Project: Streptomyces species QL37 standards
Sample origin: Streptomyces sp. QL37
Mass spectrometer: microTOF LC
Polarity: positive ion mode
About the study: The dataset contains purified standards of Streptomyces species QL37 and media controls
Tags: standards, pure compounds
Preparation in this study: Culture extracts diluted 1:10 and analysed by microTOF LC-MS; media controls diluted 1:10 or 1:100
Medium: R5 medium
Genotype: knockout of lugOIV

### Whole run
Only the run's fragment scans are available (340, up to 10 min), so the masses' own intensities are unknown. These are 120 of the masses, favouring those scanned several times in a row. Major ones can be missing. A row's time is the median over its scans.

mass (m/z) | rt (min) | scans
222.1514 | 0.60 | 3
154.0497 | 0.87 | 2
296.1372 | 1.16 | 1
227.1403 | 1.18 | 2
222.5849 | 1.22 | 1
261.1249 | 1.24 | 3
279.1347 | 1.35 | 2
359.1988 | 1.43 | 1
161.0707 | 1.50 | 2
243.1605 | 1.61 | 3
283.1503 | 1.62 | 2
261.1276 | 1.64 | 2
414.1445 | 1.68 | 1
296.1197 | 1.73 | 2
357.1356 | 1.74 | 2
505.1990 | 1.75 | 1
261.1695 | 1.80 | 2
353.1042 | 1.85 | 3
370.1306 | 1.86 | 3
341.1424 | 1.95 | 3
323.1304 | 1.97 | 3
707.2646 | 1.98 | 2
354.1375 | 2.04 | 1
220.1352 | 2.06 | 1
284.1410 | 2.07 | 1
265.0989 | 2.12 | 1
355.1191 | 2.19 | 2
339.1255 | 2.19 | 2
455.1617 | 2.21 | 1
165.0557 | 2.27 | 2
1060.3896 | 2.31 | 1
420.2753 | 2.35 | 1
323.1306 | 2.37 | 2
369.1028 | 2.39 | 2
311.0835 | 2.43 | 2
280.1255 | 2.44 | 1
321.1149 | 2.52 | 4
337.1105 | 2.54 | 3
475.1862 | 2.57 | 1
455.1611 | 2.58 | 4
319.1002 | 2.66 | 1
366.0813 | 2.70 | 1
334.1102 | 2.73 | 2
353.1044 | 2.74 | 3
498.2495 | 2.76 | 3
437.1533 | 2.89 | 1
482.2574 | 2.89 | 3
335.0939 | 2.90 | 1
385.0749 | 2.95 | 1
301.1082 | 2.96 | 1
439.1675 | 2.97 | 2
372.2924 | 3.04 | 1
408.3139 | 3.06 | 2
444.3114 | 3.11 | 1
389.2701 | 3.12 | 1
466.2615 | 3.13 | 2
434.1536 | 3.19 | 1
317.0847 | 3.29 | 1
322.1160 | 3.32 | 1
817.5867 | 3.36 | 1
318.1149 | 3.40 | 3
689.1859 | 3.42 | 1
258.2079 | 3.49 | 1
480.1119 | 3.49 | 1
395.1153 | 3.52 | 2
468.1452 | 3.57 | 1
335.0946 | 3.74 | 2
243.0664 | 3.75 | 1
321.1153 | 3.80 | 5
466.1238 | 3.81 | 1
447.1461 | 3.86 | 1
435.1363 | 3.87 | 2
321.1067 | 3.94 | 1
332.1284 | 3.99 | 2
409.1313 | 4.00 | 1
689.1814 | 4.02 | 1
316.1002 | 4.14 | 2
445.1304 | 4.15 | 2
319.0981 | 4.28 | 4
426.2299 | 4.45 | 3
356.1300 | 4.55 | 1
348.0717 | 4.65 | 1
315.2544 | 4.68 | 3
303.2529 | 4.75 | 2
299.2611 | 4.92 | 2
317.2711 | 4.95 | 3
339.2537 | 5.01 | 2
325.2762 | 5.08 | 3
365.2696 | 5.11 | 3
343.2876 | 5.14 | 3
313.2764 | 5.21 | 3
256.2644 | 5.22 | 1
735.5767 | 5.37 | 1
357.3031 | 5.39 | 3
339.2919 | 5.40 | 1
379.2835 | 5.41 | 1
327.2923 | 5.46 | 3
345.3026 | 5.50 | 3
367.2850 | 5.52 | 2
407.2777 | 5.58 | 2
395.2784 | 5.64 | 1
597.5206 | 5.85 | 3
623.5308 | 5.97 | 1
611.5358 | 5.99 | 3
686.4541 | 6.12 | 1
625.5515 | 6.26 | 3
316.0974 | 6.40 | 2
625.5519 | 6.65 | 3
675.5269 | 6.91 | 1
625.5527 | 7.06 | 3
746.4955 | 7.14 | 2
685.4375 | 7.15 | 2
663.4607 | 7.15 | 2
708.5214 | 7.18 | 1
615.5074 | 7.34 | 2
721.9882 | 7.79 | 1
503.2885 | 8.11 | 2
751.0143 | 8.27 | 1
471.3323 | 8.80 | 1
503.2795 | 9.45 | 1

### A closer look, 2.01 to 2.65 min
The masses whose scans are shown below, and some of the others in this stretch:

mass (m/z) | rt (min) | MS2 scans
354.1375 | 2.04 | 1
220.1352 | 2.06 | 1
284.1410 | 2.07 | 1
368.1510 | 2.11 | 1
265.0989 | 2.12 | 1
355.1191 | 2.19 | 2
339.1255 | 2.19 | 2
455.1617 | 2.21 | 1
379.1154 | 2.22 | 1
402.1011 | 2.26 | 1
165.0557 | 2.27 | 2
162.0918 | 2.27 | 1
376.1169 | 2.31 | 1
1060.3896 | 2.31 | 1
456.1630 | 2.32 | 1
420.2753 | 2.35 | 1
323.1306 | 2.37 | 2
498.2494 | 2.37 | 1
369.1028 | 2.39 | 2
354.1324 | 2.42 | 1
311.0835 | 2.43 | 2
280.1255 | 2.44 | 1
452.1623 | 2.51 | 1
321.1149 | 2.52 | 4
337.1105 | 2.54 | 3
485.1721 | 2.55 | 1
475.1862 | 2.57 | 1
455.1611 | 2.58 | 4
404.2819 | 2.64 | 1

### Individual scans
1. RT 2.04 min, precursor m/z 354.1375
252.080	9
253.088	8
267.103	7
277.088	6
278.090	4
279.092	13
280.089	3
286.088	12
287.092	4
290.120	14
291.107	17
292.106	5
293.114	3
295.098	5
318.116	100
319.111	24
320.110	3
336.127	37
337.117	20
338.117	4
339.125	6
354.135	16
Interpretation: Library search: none. Ranked ion formulas (unconfirmed): C19H21N3O2P+, score 0.85. If right, neutral C19H20N3O2P, [M+H]+. Mass differences fit H2O to 336.127, 2 H2O to 318.116.

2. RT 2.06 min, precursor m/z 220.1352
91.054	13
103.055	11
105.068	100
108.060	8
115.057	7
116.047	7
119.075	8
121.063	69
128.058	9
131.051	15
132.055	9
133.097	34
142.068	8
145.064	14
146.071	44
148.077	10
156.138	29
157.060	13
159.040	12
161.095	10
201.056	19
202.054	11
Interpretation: Composition C13H18NO2+; not identified further. A better scan would help confirm this. Some main peaks are unassigned, so the spectrum may be mixed.

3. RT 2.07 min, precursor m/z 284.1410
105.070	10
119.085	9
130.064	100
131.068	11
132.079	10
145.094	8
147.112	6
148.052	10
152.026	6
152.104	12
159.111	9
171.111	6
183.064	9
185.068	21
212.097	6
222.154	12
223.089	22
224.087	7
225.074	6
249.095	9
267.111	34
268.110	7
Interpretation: Tentatively cyclo(L-Trp-L-Pro), O=C1NC(Cc2c[nH]c3ccccc23)C(=O)N2CCCC12 or a related isomer (C16H17N3O2, [M+H]+).
Fragment ions:
268.110: C15H14N3O2+ (loss of CH4)
267.111: C16H15N2O2+ (loss of NH3)
223.089: C14H11N2O+ (loss of C2H7NO)
130.064: C9H8N+
119.085: C9H11+
105.070: C8H9+

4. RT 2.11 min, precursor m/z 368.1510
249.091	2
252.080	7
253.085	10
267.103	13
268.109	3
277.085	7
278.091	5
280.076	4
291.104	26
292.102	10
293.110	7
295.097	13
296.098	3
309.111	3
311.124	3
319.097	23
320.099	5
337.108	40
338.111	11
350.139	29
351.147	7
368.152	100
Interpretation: Ion formula probably C21H22NO5+.
Fragment ions:
368.152: C21H22NO5+ (precursor)
350.139: C21H20NO4+ (loss of H2O)
337.108: C20H17O5+ (loss of CH5N)
319.097: C20H15O4+
309.111: C19H17O4+ (loss of C2H5NO)
295.097: C18H15O4+ (loss of C3H7NO)
291.104: C19H15O3+ (loss of C2H7NO2)
277.085: C18H13O3+ (loss of C3H9NO2)
267.103: C17H15O3+
253.085: C16H13O3+
252.080: C19H10N+
249.091: C17H13O2+

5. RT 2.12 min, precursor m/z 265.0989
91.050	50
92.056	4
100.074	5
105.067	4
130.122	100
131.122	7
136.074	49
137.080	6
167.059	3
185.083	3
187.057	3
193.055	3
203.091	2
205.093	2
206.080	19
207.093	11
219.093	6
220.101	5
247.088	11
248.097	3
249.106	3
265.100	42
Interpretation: C16H13N2O2+; most likely C16H12N2O2 as [M+H]+. No structure assigned. Some main peaks are unassigned, so the spectrum may be mixed.

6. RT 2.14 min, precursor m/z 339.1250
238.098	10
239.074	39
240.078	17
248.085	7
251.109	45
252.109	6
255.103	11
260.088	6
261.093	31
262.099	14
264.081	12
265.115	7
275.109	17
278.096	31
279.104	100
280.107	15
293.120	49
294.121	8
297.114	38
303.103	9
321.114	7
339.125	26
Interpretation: C20H19O5+; most likely C20H18O5 as [M+H]+. No structure assigned.
Fragment ions:
339.125: C20H19O5+ (precursor)
321.114: C20H17O4+ (loss of H2O)
303.103: C20H15O3+ (loss of 2 H2O)
297.114: C18H17O4+ (loss of C2H2O)
293.120: C19H17O3+ (loss of CH2O2)
279.104: C18H15O3+ (loss of C2H4O2)
275.109: C19H15O2+ (loss of CH2O2 + H2O)
261.093: C18H13O2+ (loss of C2H6O3)
255.103: C16H15O3+ (loss of C4H4O2)
251.109: C17H15O2+ (loss of C3H4O3)
Ranked candidates for C20H18O5 [M+H]+:
COc1cccc2c1C1Oc3ccc4c(c3C2O1)C(=O)CC(C)(O)C4: 33%
COc1cccc2c1C1OC2C23OC12C=CC1=C3C(=O)CC(C)(O)C1: 8%
12-deoxo-12-hydroxy-8-O-methyltetrangomycin, COc1cccc2c1C(=O)c1ccc3c(c1C2O)C(=O)CC(C)(O)C3: 7%
something else: 52%

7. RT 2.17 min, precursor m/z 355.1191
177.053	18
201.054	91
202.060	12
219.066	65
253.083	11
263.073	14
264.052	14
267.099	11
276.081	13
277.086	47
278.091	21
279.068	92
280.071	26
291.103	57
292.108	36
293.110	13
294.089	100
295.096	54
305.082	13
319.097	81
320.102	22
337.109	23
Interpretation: Composition C20H19O6+; not identified further.
Fragment ions:
337.109: C20H17O5+ (loss of H2O)
319.097: C20H15O4+ (loss of 2 H2O)
305.082: C19H13O4+
295.096: C18H15O4+ (loss of C2H4O2)
291.103: C19H15O3+ (loss of CH2O2 + H2O)
279.068: C17H11O4+ (loss of C3H8O2)
277.086: C18H13O3+ (loss of C2H6O3)
267.099: C17H15O3+ (loss of C3H4O3)
263.073: C17H11O3+ (loss of C3H8O3)
253.083: C16H13O3+
219.066: C12H11O4+
201.054: C12H9O3+
177.053: C10H9O3+

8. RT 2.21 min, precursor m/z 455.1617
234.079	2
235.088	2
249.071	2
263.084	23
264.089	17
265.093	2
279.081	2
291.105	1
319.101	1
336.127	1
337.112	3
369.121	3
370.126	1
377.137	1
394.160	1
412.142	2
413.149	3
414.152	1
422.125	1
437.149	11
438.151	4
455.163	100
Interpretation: Ion formula probably C27H23N2O5+.
Fragment ions:
455.163: C27H23N2O5+ (precursor)
437.149: C27H21N2O4+ (loss of H2O)
413.149: C25H21N2O4+ (loss of C2H2O)
369.121: C23H17N2O3+ (loss of C4H6O2)
279.081: C21H11O+
235.088: C15H11N2O+

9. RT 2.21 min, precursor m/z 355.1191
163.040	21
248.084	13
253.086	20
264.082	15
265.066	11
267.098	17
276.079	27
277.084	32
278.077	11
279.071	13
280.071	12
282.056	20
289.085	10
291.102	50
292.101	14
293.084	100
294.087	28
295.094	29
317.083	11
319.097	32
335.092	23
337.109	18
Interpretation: C20H19O6+; most likely C20H18O6 as [M+H]+. No structure assigned.
Fragment ions:
337.109: C20H17O5+ (loss of H2O)
319.097: C20H15O4+ (loss of 2 H2O)
295.094: C18H15O4+ (loss of C2H4O2)
293.084: C18H13O4+ (loss of C2H6O2)
291.102: C19H15O3+ (loss of CH2O2 + H2O)
289.085: C19H13O3+
277.084: C18H13O3+ (loss of C2H6O3)
267.098: C17H15O3+ (loss of C3H4O3)
253.086: C16H13O3+
163.040: C9H7O3+

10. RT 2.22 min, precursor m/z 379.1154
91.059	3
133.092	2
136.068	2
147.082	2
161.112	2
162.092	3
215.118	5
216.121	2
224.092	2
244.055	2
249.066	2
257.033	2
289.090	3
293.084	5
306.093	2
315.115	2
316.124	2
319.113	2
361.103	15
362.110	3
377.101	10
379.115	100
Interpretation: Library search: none. Ranked ion formulas (unconfirmed): C18H20FN2O4S+, score 0.60. If right, neutral C18H19FN2O4S, [M+H]+. Assuming C18H20FN2O4S+: fragment formulas: 361.103 C18H18FN2O3S+, 306.093 C16H17FNO2S+, 293.084 C15H17O4S+, 257.033 C13H6FN2O3+, 91.059 C4H11S+. Mass differences fit H2O to 361.103.

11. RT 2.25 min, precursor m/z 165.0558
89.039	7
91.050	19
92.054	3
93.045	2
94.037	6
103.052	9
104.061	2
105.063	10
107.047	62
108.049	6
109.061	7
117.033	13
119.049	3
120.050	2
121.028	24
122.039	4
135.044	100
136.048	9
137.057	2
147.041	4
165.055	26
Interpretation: Composition C9H9O3+; not identified further.
Fragment ions:
165.055: C9H9O3+ (precursor)
135.044: C8H7O2+ (loss of CH2O)
121.028: C7H5O2+ (loss of C2H4O)
117.033: C8H5O+ (loss of CH4O2)
89.039: C7H5+ (loss of C2H4O3)

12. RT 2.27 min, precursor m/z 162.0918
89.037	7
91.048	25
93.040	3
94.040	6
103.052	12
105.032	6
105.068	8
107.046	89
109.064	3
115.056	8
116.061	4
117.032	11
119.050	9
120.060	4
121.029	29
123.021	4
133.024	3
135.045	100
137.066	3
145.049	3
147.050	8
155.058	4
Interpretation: Ion formula probably C10H12NO+. Some main peaks are unassigned, so the spectrum may be mixed.

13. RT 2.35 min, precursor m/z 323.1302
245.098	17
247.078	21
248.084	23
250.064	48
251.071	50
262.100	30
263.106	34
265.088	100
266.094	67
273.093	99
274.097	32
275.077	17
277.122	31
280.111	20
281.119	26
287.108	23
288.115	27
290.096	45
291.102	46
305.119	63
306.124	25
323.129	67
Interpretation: Composition C20H19O4+; not identified further.
Fragment ions:
323.129: C20H19O4+ (precursor)
305.119: C20H17O3+ (loss of H2O)
291.102: C19H15O3+ (loss of CH4O)
287.108: C20H15O2+ (loss of 2 H2O)
281.119: C18H17O3+ (loss of C2H2O)
277.122: C19H17O2+ (loss of CH2O2)
273.093: C19H13O2+
265.088: C17H13O3+ (loss of C3H6O)
263.106: C18H15O2+ (loss of C2H4O2)
251.071: C16H11O3+ (loss of C4H8O)
247.078: C17H11O2+ (loss of C3H8O2)
245.098: C18H13O+ (loss of C2H6O3)

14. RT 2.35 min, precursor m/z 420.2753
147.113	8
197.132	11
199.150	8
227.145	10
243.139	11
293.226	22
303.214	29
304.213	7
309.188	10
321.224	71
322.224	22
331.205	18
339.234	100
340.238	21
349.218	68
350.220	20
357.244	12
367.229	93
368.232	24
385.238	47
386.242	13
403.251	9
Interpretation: Likely Dehydrocholic acid, CC(CCC(=O)O)C1CCC2C3C(=O)CC4CC(=O)CCC4(C)C3CC(=O)C12C or a close isomer (C24H34O5, [M+NH4]+).
Fragment ions:
403.251: C24H35O5+ (loss of NH3)
385.238: C24H33O4+ (loss of H2O + NH3)
367.229: C24H31O3+ (loss of 2 H2O + NH3)
357.244: C23H33O3+ (loss of CH5NO2)
349.218: C24H29O2+
339.234: C23H31O2+
331.205: C24H27O+
321.224: C23H29O+
309.188: C21H25O2+
304.213: C15H30NO5+
293.226: C22H29+
243.139: C16H19O2+
227.145: C16H19O+
199.150: C15H19+
197.132: C15H17+
Ranked candidates for C24H34O5 [M+NH4]+:
Dehydrocholic acid, CC(CCC(=O)O)C1CCC2C3C(=O)CC4CC(=O)CCC4(C)C3CC(=O)C12C: 35%
CC(CCC(=O)O)C1CCC2C3CC(=O)C4CC(=O)CCC4(C)C3CC(=O)C12C: 17%
3,12,15-Trioxo-5beta-cholan-24-oic Acid, CC(CCC(=O)O)C1CC(=O)C2C3CCC4CC(=O)CCC4(C)C3CC(=O)C12C: 8%
CC12C(=O)CC3C(C(=O)CC4(C)CC(=O)CCC34C)C1CCC2CCCC(=O)O: 4%
something else: 36%

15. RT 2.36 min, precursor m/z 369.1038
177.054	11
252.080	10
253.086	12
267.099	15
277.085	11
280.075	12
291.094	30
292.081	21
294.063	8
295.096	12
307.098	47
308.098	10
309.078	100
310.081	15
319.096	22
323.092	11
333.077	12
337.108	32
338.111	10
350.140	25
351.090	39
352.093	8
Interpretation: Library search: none. Ranked ion formulas (unconfirmed): C17H19ClFN2O4+, score 0.50; C18H17N4O3S+, score 0.25. If right, neutral C17H18ClFN2O4, [M+H]+. Assuming C17H19ClFN2O4+: fragment formulas: 351.090 C17H17ClFN2O3+, 333.077 C17H15ClFN2O2+, 309.078 C15H15ClFN2O2+, 277.085 C15H14FO4+, 267.099 C17H15O3+. Mass differences fit H2O to 351.090, C2H4O2 to 309.078.

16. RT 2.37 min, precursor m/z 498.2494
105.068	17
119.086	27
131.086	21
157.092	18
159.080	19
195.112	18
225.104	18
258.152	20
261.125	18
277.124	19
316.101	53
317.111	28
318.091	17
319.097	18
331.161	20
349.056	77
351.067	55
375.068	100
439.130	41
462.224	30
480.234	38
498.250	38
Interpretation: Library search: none. No formula scored well. Mass differences fit H2O to 480.234, 2 H2O to 462.224.

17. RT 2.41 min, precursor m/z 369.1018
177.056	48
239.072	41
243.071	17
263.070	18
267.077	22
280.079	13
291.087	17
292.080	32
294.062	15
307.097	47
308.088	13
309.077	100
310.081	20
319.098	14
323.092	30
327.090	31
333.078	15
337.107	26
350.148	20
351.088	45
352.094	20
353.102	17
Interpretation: Ion formula probably C20H17O7+.
Fragment ions:
351.088: C20H15O6+ (loss of H2O)
333.078: C20H13O5+ (loss of 2 H2O)
323.092: C19H15O5+ (loss of CH2O2)
309.077: C18H13O5+ (loss of C2H4O2)
307.097: C19H15O4+ (loss of CH2O3)
263.070: C17H11O3+
239.072: C15H11O3+
177.056: C10H9O3+

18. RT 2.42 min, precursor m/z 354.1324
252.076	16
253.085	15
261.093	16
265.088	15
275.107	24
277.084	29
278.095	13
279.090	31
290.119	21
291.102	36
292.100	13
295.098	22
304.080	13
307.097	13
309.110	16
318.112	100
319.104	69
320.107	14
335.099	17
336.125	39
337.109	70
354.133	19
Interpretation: Ion formula probably C20H20NO5+.
Fragment ions:
354.133: C20H20NO5+ (precursor)
337.109: C20H17O5+ (loss of NH3)
336.125: C20H18NO4+ (loss of H2O)
318.112: C20H16NO3+ (loss of 2 H2O)
309.110: C19H17O4+ (loss of CH3NO)
307.097: C19H15O4+ (loss of CH5NO)
295.098: C18H15O4+ (loss of C2H5NO)
292.100: C18H14NO3+ (loss of C2H6O2)
291.102: C19H15O3+ (loss of CH5NO2)
290.119: C19H16NO2+ (loss of CH2O2 + H2O)
277.084: C18H13O3+ (loss of C2H7NO2)
275.107: C19H15O2+ (loss of CH5NO3)
265.088: C17H13O3+ (loss of C3H7NO2)
261.093: C18H13O2+ (loss of C2H7NO3)
253.085: C16H13O3+

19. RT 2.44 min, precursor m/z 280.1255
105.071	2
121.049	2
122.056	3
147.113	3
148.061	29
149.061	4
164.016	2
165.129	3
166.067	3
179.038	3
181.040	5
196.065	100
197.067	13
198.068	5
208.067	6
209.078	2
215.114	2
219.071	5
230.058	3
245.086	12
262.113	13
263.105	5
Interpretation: C12H18N5OS+; most likely C12H17N5OS as [M+H]+. No structure assigned. Likely class: Imidazopyrimidines.
Fragment ions:
262.113: C12H16N5S+ (loss of H2O)
245.086: C12H13N4S+ (loss of H2O + NH3)
219.071: C10H11N4S+ (loss of C2H7NO)
196.065: C7H10N5S+ (loss of C5H8O)
148.061: C6H6N5+

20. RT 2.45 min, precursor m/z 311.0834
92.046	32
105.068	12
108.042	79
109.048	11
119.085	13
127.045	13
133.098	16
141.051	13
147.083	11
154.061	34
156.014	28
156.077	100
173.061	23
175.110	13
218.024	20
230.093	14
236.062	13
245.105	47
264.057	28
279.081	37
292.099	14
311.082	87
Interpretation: [M+H]+ of C12H14N4O4S, probably Sulfadimethoxine, COc1cc(NS(=O)(=O)c2ccc(N)cc2)nc(OC)n1. Likely class: Benzene and substituted derivatives.
Fragment ions:
311.082: C12H15N4O4S+ (precursor)
245.105: C12H13N4O2+ (loss of H2O2S)
230.093: C12H12N3O2+ (loss of H3NO2S)
218.024: C6H8N3O4S+ (piece *S(=O)(=O)Nc1cc(OC)nc(OC)n1)
156.077: C6H10N3O2+ (piece *Nc1cc(OC)nc(OC)n1)
154.061: C6H8N3O2+ (piece *Nc1cc(OC)nc(OC)n1)
119.085: C9H11+
105.068: C8H9+
Ranked candidates for C12H14N4O4S [M+H]+:
Sulfadimethoxine, COc1cc(NS(=O)(=O)c2ccc(N)cc2)nc(OC)n1: 79%
sulphamoprine, COc1cc(OC)nc(NS(=O)(=O)c2ccc(N)cc2)n1: 12%
Sulfadoxine, COc1ncnc(NS(=O)(=O)c2ccc(N)cc2)c1OC: 6%
something else: 3%

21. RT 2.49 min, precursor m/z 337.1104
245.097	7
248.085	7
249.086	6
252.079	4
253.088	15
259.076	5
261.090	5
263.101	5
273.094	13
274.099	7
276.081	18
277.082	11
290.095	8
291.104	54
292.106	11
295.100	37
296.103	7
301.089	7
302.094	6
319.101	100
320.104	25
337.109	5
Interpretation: C20H16O5, seen as [M+H]+. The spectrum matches 3-hydroxy-8-methoxy-3-methyl-2,4-dihydrobenzo[a]anthracene-1,7,12-trione, COc1cccc2c1C(=O)c1ccc3c(c1C2=O)C(=O)CC(C)(O)C3 (MSI level 2).
Fragment ions:
337.109: C20H17O5+ (precursor)
301.089: C20H13O3+ (loss of 2 H2O)
291.104: C19H15O3+ (loss of CH2O2)
273.094: C19H13O2+ (loss of CH2O2 + H2O)
261.090: C18H13O2+ (loss of C2H4O3)
259.076: C18H11O2+ (loss of C2H6O3)
253.088: C16H13O3+ (loss of C4H4O2)
245.097: C18H13O+ (loss of C2H4O4)

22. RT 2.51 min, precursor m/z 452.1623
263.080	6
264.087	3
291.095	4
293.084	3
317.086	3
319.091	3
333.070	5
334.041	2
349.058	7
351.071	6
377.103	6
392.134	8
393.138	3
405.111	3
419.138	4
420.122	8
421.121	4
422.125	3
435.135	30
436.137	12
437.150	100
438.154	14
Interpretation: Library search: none. No formula scored well. Mass differences fit NH3 to 435.135.

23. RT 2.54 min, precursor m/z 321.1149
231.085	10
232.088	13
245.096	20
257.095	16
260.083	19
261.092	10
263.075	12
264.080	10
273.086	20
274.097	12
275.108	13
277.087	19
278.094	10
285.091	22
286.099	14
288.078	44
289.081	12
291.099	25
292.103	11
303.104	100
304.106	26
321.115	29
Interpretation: Ion formula probably C20H17O4+.
Fragment ions:
321.115: C20H17O4+ (precursor)
303.104: C20H15O3+ (loss of H2O)
291.099: C19H15O3+ (loss of CH2O)
285.091: C20H13O2+ (loss of 2 H2O)
277.087: C18H13O3+ (loss of C2H4O)
275.108: C19H15O2+ (loss of CH2O2)
261.092: C18H13O2+ (loss of C2H4O2)
257.095: C19H13O+ (loss of CH2O2 + H2O)
245.096: C18H13O+ (loss of C2H4O3)

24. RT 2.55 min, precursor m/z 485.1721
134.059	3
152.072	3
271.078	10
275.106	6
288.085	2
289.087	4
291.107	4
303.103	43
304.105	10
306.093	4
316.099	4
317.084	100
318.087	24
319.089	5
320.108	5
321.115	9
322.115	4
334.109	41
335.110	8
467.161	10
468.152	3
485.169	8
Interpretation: Likely iron adduct ion: FeC18H37O11+. A better scan would help confirm this.

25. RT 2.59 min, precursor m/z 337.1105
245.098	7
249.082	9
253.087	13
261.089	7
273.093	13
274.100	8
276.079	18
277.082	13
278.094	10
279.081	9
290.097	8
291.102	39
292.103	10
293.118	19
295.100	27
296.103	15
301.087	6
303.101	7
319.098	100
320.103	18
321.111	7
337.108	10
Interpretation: [M+H]+ of C20H16O5, probably COc1cccc2c1C(=O)c1ccc3c(c1C2=O)C(=O)CC(C)(O)C3.
Fragment ions:
337.108: C20H17O5+ (precursor)
319.098: C20H15O4+ (loss of H2O)
301.087: C20H13O3+ (loss of 2 H2O)
293.118: C19H17O3+ (loss of CO2)
291.102: C19H15O3+ (loss of CH2O2)
273.093: C19H13O2+ (loss of CH2O2 + H2O)
261.089: C18H13O2+ (loss of C2H4O3)
253.087: C16H13O3+ (loss of C4H4O2)
245.098: C18H13O+ (loss of C2H4O4)
Ranked candidates for C20H16O5 [M+H]+:
COc1cccc2c1C(=O)c1ccc3c(c1C2=O)C(=O)CC(C)(O)C3: 84%
something else: 16%

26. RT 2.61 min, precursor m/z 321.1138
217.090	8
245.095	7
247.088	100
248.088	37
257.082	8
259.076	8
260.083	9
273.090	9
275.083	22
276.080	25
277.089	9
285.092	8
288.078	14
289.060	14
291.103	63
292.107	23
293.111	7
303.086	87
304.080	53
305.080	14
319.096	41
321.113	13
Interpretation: C20H17O4+; most likely C20H16O4 as [M+H]+. No structure assigned. Some main peaks are unassigned, so the spectrum may be mixed.

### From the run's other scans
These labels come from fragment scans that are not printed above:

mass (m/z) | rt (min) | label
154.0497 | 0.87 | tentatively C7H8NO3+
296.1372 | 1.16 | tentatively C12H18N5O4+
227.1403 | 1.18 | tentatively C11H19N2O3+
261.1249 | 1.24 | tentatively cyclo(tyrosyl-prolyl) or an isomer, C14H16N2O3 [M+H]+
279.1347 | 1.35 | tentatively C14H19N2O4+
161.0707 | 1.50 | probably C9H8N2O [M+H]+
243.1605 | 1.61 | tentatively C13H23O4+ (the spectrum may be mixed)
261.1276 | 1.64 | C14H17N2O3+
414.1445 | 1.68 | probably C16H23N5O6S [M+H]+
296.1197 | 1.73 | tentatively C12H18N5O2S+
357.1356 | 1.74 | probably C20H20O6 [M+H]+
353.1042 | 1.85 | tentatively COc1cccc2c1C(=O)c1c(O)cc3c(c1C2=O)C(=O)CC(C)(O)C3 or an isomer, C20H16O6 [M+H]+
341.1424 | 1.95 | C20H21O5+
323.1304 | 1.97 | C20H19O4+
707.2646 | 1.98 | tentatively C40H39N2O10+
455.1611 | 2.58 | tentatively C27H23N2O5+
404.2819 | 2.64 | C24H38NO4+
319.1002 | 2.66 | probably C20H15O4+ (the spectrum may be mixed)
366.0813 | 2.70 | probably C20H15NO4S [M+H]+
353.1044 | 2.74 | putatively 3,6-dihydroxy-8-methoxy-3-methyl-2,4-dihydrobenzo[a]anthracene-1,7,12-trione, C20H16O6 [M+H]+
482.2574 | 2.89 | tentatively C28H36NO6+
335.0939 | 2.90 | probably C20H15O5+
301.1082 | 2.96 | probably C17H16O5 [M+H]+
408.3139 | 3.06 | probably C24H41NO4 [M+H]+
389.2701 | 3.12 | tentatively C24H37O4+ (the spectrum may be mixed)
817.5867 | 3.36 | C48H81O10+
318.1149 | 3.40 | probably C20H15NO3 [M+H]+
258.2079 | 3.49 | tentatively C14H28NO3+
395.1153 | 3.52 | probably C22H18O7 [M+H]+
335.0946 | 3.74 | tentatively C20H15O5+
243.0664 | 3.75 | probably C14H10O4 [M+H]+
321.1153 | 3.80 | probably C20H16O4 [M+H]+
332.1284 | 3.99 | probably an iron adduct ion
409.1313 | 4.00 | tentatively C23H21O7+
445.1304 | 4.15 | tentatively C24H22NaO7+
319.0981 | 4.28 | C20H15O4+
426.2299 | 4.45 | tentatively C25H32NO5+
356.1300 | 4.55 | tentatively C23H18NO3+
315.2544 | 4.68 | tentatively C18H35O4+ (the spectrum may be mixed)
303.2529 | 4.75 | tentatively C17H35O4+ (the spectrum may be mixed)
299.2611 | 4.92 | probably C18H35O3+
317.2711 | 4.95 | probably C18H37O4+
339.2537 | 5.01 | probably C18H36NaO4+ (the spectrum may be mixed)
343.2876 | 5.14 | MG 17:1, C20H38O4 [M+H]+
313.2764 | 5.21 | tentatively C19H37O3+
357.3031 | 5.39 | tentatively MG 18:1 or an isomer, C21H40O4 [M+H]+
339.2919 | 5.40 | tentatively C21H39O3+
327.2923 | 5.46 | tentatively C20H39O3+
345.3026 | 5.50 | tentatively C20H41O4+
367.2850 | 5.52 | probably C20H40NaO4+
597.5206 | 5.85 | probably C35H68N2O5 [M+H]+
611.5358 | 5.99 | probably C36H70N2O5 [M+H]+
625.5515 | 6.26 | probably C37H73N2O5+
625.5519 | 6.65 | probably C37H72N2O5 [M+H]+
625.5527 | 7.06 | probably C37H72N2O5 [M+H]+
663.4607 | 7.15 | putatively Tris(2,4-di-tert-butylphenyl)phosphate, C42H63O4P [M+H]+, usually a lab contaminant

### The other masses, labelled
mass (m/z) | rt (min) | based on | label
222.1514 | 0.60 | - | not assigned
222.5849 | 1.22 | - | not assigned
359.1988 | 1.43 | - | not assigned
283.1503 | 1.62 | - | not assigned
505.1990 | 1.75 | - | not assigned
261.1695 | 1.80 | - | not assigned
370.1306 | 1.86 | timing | probably [M+NH4]+ of the molecule that gives 353.1042 (C20H16O6)
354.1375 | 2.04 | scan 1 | not assigned
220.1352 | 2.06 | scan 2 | probably C13H18NO2+ (the spectrum may be mixed)
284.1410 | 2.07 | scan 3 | tentatively cyclo(L-Trp-L-Pro) or an isomer, C16H17N3O2 [M+H]+
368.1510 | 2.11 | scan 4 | tentatively C21H22NO5+
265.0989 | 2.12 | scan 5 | probably C16H12N2O2 [M+H]+ (the spectrum may be mixed)
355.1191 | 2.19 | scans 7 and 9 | probably C20H18O6 [M+H]+
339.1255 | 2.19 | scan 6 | probably C20H18O5 [M+H]+
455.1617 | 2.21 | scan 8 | tentatively C27H23N2O5+
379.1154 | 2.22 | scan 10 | not assigned
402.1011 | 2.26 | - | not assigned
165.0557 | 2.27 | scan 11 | C9H9O3+
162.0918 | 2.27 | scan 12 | tentatively C10H12NO+ (the spectrum may be mixed)
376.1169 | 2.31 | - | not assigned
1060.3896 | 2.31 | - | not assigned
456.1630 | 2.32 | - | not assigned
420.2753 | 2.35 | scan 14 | likely Dehydrocholic acid or an isomer, C24H34O5 [M+NH4]+
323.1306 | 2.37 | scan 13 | C20H19O4+
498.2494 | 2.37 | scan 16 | not assigned
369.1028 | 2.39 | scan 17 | tentatively C20H17O7+
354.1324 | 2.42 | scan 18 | tentatively C20H20NO5+
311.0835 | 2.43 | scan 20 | likely Sulfadimethoxine, C12H14N4O4S [M+H]+, often an added standard
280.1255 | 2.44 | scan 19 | probably C12H17N5OS [M+H]+
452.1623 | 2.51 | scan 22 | not assigned
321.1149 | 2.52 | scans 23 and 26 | probably C20H16O4 [M+H]+ (the spectrum may be mixed)
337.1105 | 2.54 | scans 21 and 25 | putatively 3-hydroxy-8-methoxy-3-methyl-2,4-dihydrobenzo[a]anthracene-1,7,12-trione, C20H16O5 [M+H]+
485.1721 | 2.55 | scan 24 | probably an iron adduct ion
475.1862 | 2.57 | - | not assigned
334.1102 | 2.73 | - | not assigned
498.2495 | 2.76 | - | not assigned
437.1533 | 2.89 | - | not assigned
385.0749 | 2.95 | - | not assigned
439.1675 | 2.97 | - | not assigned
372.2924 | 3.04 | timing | probably [M+H-2H2O]+ of the molecule that gives 408.3139 (C24H41NO4)
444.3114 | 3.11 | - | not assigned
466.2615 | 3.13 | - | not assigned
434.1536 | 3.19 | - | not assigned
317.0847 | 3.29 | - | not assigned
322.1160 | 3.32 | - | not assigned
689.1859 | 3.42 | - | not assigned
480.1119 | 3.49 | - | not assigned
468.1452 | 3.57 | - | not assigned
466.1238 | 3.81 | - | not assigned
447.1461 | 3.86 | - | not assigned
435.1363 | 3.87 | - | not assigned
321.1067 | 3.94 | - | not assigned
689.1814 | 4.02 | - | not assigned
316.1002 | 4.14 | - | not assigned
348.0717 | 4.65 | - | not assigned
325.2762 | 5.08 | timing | probably [M+H-H2O]+ of the molecule that gives 343.2876 (MG 17:1)
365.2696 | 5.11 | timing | probably [M+Na]+ of the molecule that gives 343.2876 (MG 17:1)
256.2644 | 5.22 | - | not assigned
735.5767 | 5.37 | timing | probably [2M+Na]+ of the molecule that gives 357.3031 (tentatively MG 18:1 or an isomer)
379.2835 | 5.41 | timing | probably [M+Na]+ of the molecule that gives 357.3031 (tentatively MG 18:1 or an isomer)
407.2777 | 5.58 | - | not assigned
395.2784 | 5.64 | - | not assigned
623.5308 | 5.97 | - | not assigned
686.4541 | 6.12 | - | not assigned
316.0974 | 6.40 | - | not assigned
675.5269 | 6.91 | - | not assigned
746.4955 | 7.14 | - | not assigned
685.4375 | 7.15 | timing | probably [M+Na]+ of the molecule that gives 663.4607 (putatively Tris(2,4-di-tert-butylphenyl)phosphate), usually a lab contaminant
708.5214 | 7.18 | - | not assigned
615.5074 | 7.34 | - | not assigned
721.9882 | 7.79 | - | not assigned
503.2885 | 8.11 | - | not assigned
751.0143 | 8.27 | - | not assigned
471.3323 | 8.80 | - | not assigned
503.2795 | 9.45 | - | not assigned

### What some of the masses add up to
- At 1.85 min, 2 masses probably come from one molecule, tentatively COc1cccc2c1C(=O)c1c(O)cc3c(c1C2=O)C(=O)CC(C)(O)C3 or an isomer (C20H16O6): 353.1042 [M+H]+ and 370.1306 [M+NH4]+.
- At 3.06 min, 2 masses probably come from one molecule, C24H41NO4: 408.3139 [M+H]+ and 372.2924 [M+H-2H2O]+.
- At 5.14 min, 3 masses probably come from one molecule, MG 17:1 (C20H38O4): 343.2876 [M+H]+, 365.2696 [M+Na]+ and 325.2762 [M+H-H2O]+.
- At 5.39 min, 3 masses probably come from one molecule, tentatively MG 18:1 or an isomer (C21H40O4): 357.3031 [M+H]+, 379.2835 [M+Na]+ and 735.5767 [2M+Na]+.
- At 7.15 min, 2 masses probably come from one molecule, putatively Tris(2,4-di-tert-butylphenyl)phosphate (C42H63O4P), usually a lab contaminant: 663.4607 [M+H]+ and 685.4375 [M+Na]+.